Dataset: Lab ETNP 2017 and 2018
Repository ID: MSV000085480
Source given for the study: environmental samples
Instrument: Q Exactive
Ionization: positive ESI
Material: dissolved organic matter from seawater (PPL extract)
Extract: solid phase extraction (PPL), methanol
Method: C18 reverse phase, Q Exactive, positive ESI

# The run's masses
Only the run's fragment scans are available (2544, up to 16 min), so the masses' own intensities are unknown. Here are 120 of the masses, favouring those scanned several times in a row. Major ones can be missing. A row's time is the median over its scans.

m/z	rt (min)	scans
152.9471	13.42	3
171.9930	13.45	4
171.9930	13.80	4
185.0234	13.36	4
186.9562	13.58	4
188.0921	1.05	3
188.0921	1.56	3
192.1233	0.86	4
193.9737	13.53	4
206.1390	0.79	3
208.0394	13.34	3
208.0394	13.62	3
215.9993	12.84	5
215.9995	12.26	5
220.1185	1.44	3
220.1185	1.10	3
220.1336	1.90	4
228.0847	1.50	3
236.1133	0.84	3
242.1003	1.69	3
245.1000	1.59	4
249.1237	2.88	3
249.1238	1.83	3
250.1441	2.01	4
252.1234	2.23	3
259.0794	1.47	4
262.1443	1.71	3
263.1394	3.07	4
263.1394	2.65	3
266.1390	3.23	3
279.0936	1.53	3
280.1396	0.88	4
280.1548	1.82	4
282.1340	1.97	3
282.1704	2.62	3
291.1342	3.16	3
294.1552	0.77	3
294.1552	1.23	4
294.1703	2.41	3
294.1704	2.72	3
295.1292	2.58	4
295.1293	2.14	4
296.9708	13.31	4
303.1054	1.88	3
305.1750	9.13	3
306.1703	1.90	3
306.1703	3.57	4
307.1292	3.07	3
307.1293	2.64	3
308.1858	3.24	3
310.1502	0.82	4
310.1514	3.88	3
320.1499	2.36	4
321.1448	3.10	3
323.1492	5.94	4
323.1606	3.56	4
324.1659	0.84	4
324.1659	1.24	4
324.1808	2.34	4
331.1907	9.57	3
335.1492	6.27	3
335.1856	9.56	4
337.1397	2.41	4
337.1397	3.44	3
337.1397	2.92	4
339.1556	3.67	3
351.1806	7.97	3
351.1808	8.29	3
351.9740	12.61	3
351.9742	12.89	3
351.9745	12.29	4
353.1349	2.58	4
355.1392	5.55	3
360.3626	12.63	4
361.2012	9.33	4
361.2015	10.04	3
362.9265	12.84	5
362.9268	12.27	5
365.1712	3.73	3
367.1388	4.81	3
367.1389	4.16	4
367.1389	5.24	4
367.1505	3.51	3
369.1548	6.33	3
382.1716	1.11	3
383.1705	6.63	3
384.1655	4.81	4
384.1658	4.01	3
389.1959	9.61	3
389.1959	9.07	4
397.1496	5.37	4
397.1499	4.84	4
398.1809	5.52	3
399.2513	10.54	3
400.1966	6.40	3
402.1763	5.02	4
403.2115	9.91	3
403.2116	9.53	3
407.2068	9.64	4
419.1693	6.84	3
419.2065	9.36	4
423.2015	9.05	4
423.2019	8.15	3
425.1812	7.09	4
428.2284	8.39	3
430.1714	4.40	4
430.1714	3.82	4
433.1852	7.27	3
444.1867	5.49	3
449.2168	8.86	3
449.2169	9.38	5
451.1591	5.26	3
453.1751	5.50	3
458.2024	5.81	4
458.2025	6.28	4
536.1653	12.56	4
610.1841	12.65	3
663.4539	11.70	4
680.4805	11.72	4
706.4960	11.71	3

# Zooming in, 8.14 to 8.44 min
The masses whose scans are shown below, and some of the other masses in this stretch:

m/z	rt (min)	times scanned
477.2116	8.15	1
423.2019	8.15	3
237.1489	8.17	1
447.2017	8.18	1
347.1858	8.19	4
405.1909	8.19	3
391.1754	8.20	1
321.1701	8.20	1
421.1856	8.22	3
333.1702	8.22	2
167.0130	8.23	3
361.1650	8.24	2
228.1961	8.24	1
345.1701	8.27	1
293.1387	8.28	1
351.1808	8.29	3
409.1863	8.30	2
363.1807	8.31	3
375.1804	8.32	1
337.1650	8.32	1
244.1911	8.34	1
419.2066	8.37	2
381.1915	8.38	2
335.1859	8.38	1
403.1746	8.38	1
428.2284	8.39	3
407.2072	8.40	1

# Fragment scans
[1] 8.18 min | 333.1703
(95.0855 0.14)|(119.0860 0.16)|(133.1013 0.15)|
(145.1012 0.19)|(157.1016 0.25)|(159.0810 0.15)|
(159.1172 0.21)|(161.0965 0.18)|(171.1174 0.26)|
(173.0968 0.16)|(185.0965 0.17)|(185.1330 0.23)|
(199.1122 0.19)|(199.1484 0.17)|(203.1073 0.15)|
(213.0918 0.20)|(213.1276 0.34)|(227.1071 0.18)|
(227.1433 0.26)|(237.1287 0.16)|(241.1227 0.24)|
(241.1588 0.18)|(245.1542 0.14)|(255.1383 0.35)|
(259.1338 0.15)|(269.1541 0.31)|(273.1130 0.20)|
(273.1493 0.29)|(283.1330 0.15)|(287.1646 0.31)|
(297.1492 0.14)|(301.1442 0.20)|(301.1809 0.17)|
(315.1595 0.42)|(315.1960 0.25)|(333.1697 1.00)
Assigned product ions: 315.1595 C19H23O4+, 287.1646 C18H23O3+, 255.1383 C17H19O2+, 213.1276 C15H17O+. Ion formula C19H25O5+; adduct and structure open. Estimated probability 1.00.

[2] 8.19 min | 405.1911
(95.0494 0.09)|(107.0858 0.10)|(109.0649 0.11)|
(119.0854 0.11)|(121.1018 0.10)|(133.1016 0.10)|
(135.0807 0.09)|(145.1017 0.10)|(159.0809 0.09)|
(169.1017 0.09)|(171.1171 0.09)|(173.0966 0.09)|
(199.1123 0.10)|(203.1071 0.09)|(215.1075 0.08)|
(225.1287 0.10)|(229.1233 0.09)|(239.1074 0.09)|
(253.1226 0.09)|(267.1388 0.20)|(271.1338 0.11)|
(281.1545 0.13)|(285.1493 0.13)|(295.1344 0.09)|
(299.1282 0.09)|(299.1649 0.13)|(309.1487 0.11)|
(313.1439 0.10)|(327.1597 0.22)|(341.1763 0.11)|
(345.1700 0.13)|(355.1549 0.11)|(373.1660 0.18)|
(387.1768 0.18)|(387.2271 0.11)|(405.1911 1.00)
Assigned ions: 327.1597 C20H23O4+, 267.1388 C18H19O2+. Ion formula C22H29O7+; adduct and structure open. Estimated probability 1.00.

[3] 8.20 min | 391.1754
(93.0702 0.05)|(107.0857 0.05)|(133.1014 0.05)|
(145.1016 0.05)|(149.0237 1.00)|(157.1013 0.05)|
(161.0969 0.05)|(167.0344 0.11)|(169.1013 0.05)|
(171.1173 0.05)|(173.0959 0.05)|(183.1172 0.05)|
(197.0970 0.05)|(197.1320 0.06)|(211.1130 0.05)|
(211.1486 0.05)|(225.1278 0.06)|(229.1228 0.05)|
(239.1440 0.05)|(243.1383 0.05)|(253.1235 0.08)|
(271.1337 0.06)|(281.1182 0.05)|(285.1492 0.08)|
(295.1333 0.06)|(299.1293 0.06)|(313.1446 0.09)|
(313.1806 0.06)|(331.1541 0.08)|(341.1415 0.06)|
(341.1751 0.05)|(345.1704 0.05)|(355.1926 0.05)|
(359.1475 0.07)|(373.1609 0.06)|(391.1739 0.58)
Fragment formulas: 313.1446 C19H21O4+, 253.1235 C17H17O2+, 167.0344 C8H7O4+, 149.0237 C8H5O3+. Ion formula C21H27O7+; adduct and structure open. Estimated probability 1.00.

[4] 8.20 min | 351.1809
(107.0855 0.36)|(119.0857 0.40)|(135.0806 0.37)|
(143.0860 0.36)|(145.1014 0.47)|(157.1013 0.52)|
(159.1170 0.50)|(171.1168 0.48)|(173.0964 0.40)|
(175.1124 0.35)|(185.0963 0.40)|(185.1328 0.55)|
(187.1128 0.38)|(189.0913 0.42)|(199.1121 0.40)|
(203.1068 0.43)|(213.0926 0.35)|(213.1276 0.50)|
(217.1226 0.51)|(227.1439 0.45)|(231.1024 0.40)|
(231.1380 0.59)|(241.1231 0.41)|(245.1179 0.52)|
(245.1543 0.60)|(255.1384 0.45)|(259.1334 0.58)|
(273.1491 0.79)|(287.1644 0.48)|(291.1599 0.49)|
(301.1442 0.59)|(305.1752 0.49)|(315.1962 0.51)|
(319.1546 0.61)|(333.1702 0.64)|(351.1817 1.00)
Fragments: 333.1702 C19H25O5+, 319.1546 C18H23O5+, 273.1491 C17H21O3+. Ion C19H27O6+, likely [M+H]+ of C19H26O6; structure open. Estimated probability 0.87.

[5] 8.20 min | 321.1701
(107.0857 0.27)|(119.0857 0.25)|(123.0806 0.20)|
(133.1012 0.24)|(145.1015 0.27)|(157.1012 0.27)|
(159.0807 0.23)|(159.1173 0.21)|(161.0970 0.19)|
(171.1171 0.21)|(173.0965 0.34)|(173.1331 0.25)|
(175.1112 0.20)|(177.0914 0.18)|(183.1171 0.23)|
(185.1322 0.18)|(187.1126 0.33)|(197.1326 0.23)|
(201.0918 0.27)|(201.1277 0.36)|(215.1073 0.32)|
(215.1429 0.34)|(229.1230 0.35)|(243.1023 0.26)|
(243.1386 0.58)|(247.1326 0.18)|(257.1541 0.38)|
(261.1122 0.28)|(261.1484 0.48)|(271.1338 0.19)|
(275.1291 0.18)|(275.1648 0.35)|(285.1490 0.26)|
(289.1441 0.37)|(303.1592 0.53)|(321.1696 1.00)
Peaks explained: 303.1592 C18H23O4+, 261.1484 C16H21O3+, 257.1541 C17H21O2+, 243.1386 C16H19O2+. Ion C18H25O5+, likely [M+H]+ of C18H24O5; structure open. Estimated probability 0.86.

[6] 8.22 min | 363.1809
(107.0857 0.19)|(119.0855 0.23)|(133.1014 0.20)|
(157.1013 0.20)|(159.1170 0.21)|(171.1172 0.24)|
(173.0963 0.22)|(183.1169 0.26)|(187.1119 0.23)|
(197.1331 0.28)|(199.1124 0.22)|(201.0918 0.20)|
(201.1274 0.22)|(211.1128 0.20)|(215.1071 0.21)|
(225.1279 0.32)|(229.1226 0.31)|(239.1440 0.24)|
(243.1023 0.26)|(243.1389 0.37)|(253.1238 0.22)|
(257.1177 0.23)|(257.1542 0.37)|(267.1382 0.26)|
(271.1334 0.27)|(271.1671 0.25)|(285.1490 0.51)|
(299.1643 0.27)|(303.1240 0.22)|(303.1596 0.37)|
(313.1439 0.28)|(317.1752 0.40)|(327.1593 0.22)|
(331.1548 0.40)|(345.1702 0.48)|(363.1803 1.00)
Assigned product ions: 345.1702 C20H25O5+, 317.1752 C19H25O4+, 285.1490 C18H21O3+. Ion formula C20H27O6+; adduct and structure open. Estimated probability 1.00.

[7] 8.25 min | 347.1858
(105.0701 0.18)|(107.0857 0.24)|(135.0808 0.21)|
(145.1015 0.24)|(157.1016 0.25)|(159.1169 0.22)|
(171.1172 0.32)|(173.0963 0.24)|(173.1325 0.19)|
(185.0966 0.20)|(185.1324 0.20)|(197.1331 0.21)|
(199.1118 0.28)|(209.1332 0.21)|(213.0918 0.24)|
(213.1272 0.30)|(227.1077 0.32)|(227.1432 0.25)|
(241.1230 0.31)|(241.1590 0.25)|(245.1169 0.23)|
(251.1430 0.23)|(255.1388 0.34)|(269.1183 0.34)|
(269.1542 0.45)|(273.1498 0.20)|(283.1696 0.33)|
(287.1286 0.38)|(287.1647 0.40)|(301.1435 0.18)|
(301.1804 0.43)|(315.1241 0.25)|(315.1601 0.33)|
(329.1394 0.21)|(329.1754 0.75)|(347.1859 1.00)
Assigned product ions: 329.1754 C20H25O4+, 301.1804 C19H25O3+, 287.1647 C18H23O3+, 287.1286 C17H19O4+, 269.1542 C18H21O2+, 269.1183 C17H17O3+. Ion formula C20H27O5+; adduct and structure open. Estimated probability 1.00.

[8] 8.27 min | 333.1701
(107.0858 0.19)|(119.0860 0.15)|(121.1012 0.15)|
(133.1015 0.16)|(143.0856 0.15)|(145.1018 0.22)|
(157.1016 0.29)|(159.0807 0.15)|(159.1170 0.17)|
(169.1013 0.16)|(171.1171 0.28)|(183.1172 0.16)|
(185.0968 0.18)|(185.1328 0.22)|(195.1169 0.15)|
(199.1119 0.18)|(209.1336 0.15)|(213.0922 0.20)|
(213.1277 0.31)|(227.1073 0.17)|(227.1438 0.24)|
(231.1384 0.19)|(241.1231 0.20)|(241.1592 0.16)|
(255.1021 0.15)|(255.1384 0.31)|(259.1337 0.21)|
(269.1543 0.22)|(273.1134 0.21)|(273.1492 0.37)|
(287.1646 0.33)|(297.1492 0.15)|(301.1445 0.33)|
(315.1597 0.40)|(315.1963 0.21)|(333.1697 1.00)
Assigned product ions: 315.1597 C19H23O4+, 301.1445 C18H21O4+, 287.1646 C18H23O3+, 273.1492 C17H21O3+, 255.1384 C17H19O2+, 213.1277 C15H17O+. Ion formula C19H25O5+; adduct and structure open. Estimated probability 1.00.

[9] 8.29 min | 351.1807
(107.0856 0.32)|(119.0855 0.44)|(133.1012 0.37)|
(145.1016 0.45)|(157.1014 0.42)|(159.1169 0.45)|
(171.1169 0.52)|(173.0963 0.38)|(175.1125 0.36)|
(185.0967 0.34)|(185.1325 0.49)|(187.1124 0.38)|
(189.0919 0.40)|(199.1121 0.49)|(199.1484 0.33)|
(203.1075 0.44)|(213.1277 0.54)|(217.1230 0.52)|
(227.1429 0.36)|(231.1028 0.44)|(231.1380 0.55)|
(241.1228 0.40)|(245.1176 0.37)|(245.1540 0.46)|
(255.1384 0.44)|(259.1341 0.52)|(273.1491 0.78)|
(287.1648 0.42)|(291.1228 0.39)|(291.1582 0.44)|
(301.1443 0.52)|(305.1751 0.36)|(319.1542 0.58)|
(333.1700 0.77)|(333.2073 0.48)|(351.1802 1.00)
Fragments: 333.1700 C19H25O5+, 319.1542 C18H23O5+, 273.1491 C17H21O3+. Ion formula C19H27O6+; adduct and structure open. Estimated probability 1.00.

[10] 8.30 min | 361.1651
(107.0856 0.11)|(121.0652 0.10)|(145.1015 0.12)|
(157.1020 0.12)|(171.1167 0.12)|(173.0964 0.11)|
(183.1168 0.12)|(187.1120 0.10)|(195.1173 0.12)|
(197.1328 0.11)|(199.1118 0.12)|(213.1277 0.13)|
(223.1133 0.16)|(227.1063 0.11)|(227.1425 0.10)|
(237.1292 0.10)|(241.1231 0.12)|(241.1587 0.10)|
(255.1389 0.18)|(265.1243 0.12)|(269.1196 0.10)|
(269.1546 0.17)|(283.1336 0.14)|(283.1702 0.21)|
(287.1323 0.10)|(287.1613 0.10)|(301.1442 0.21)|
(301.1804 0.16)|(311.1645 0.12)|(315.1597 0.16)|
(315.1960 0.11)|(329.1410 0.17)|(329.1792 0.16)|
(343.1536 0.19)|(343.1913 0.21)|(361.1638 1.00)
Assigned product ions: 343.1536 C20H23O5+, 301.1442 C18H21O4+, 283.1702 C19H23O2+. Ion formula C20H25O6+; adduct and structure open. Estimated probability 1.00.

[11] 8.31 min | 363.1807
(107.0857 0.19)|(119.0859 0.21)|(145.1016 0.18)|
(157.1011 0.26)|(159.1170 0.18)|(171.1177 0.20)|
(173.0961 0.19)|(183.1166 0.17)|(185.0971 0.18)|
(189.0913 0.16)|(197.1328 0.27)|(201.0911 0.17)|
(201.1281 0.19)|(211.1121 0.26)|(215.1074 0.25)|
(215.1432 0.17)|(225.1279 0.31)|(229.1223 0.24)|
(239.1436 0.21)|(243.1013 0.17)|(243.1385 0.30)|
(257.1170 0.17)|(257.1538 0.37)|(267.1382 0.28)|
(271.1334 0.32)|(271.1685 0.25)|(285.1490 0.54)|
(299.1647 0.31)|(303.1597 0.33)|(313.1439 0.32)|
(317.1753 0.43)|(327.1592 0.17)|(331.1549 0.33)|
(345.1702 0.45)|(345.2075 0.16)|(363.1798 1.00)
Peaks explained: 345.1702 C20H25O5+, 317.1753 C19H25O4+, 285.1490 C18H21O3+. Ion formula C20H27O6+; adduct and structure open. Estimated probability 1.00.

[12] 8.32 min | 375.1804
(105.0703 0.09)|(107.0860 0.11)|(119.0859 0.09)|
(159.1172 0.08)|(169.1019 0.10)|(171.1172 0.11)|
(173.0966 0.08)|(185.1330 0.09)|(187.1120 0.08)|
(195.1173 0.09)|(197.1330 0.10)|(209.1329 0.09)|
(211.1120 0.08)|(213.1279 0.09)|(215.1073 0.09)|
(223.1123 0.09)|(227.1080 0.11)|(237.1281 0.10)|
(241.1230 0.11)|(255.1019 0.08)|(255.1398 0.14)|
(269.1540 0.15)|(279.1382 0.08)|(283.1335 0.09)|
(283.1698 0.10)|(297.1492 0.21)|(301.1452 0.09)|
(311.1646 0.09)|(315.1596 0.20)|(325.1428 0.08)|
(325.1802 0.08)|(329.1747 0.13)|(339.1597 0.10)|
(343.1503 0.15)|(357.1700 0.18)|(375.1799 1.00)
Assigned ions: 357.1700 C21H25O5+, 329.1747 C20H25O4+, 315.1596 C19H23O4+, 297.1492 C19H21O3+, 269.1540 C18H21O2+, 227.1080 C15H15O2+. Ion formula C21H27O6+; adduct and structure open. Estimated probability 1.00.

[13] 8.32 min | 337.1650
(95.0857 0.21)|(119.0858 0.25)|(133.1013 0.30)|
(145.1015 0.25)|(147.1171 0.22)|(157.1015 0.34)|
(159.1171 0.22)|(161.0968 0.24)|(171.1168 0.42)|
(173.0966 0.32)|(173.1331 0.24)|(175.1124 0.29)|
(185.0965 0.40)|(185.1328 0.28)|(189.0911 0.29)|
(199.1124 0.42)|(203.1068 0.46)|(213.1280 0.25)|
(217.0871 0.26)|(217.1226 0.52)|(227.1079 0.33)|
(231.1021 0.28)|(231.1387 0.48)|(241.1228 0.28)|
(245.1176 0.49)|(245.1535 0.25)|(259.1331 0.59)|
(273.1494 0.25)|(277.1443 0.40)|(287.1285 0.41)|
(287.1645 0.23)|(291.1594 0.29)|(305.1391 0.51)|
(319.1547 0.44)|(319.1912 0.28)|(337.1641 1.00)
Assigned product ions: 259.1331 C16H19O3+, 217.1226 C14H17O2+. Ion C18H25O6+, likely [M+H]+ of C18H24O6; structure open. Estimated probability 0.87.

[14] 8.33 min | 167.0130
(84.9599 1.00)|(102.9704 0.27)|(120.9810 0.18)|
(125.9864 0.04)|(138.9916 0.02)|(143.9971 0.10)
Reads as inorganic or metal-containing ion. Estimated probability 0.80.

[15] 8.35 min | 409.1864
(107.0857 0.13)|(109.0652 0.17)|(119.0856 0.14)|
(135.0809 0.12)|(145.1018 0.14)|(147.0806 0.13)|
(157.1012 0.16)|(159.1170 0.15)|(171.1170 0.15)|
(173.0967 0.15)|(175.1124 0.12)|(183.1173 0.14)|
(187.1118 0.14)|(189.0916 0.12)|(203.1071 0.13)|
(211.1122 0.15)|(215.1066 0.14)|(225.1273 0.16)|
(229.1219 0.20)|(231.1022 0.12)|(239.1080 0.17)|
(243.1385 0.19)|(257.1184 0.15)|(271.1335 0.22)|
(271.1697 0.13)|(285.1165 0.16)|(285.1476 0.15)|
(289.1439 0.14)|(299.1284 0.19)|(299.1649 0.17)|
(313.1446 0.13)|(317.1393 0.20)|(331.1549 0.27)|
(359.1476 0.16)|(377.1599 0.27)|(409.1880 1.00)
Peaks explained: 377.1599 C20H25O7+, 331.1549 C19H23O5+, 271.1335 C17H19O3+, 229.1219 C15H17O2+. Ion C21H29O8+, likely [M+H]+ of C21H28O8; structure open. Estimated probability 0.91.

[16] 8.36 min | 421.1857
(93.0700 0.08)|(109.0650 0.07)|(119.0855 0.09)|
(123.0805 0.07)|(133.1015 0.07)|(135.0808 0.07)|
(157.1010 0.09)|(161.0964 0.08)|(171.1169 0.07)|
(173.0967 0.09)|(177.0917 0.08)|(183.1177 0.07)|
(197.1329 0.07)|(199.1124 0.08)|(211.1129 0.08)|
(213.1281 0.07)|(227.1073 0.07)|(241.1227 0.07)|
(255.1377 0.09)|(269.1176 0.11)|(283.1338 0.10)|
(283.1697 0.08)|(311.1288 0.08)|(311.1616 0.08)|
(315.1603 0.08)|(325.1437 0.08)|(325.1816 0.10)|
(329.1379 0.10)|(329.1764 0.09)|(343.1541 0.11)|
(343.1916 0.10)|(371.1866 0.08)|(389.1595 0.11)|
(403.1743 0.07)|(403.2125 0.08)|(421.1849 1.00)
Assigned product ions: 389.1595 C21H25O7+, 343.1541 C20H23O5+. Ion formula C22H29O8+; adduct and structure open. Estimated probability 1.00.

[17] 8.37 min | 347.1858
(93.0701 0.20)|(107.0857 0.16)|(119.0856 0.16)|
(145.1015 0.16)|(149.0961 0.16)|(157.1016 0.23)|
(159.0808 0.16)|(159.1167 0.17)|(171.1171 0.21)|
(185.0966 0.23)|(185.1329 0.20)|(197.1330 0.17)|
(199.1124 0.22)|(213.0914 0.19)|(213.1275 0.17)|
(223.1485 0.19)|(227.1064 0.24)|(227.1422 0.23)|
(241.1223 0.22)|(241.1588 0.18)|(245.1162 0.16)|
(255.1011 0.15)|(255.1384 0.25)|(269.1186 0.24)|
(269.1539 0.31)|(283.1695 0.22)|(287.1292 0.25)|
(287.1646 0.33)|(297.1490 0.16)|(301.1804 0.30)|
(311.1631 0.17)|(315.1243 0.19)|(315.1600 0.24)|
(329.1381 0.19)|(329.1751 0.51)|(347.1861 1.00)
Assigned product ions: 329.1751 C20H25O4+, 301.1804 C19H25O3+, 287.1646 C18H23O3+, 287.1292 C17H19O4+, 269.1539 C18H21O2+, 255.1384 C17H19O2+. Ion formula C20H27O5+; adduct and structure open. Estimated probability 1.00.

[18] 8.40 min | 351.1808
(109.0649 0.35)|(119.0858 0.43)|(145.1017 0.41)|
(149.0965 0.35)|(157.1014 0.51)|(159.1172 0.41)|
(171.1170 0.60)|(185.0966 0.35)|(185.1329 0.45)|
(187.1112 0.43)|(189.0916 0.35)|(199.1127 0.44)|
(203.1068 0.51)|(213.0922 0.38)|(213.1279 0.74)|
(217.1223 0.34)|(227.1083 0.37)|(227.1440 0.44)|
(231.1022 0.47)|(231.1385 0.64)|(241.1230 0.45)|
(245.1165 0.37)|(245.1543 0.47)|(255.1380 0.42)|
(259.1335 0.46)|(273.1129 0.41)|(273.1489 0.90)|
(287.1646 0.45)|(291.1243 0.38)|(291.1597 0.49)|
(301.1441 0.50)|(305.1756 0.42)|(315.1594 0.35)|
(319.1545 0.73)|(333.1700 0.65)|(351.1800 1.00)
Ion formula C19H27O6+; adduct and structure open. Estimated probability 1.00.

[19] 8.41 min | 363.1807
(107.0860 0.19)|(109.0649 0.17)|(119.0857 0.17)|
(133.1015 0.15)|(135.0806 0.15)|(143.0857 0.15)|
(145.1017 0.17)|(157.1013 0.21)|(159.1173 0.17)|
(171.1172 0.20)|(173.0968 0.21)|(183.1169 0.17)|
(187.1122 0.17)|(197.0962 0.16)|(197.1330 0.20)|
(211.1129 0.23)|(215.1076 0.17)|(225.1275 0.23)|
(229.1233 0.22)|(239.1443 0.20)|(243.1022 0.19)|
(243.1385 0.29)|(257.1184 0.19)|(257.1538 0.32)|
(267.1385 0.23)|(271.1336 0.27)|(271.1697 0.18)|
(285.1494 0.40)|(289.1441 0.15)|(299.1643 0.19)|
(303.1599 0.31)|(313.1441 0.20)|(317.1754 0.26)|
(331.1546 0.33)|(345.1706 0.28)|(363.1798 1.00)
Assigned ions: 331.1546 C19H23O5+, 303.1599 C18H23O4+, 285.1494 C18H21O3+, 257.1538 C17H21O2+. Ion formula C20H27O6+; adduct and structure open. Estimated probability 1.00.

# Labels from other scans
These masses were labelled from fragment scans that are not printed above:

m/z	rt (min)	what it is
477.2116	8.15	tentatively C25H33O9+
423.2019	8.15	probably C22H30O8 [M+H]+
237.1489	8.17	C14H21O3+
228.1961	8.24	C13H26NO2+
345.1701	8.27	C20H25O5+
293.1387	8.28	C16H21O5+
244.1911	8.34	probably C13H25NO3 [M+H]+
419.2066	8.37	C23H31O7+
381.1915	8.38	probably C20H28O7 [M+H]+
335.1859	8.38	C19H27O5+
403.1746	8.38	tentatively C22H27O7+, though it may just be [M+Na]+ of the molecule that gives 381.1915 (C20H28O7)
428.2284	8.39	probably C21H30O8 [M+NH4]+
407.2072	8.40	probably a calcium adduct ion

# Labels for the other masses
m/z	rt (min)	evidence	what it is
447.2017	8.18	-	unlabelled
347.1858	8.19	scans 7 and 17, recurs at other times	C20H27O5+ (perhaps background, or a peak's tail)
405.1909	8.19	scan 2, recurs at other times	C22H29O7+ (perhaps background, or a peak's tail)
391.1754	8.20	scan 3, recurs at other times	C21H27O7+ (perhaps background, or a peak's tail)
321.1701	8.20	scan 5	probably C18H24O5 [M+H]+
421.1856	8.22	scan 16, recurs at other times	C22H29O8+ (perhaps background, or a peak's tail)
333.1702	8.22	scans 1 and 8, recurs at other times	C19H25O5+ (perhaps background, or a peak's tail)
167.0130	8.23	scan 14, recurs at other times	probably an inorganic or metal-containing ion (perhaps background, or a peak's tail)
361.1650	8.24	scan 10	C20H25O6+
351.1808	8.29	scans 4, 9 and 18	probably C19H26O6 [M+H]+
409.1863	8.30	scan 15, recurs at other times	probably C21H28O8 [M+H]+ (perhaps background, or a peak's tail)
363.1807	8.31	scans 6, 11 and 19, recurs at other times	C20H27O6+ (perhaps background, or a peak's tail)
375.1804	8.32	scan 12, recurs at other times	C21H27O6+ (perhaps background, or a peak's tail)
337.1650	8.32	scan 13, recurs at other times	probably C18H24O6 [M+H]+ (perhaps background, or a peak's tail)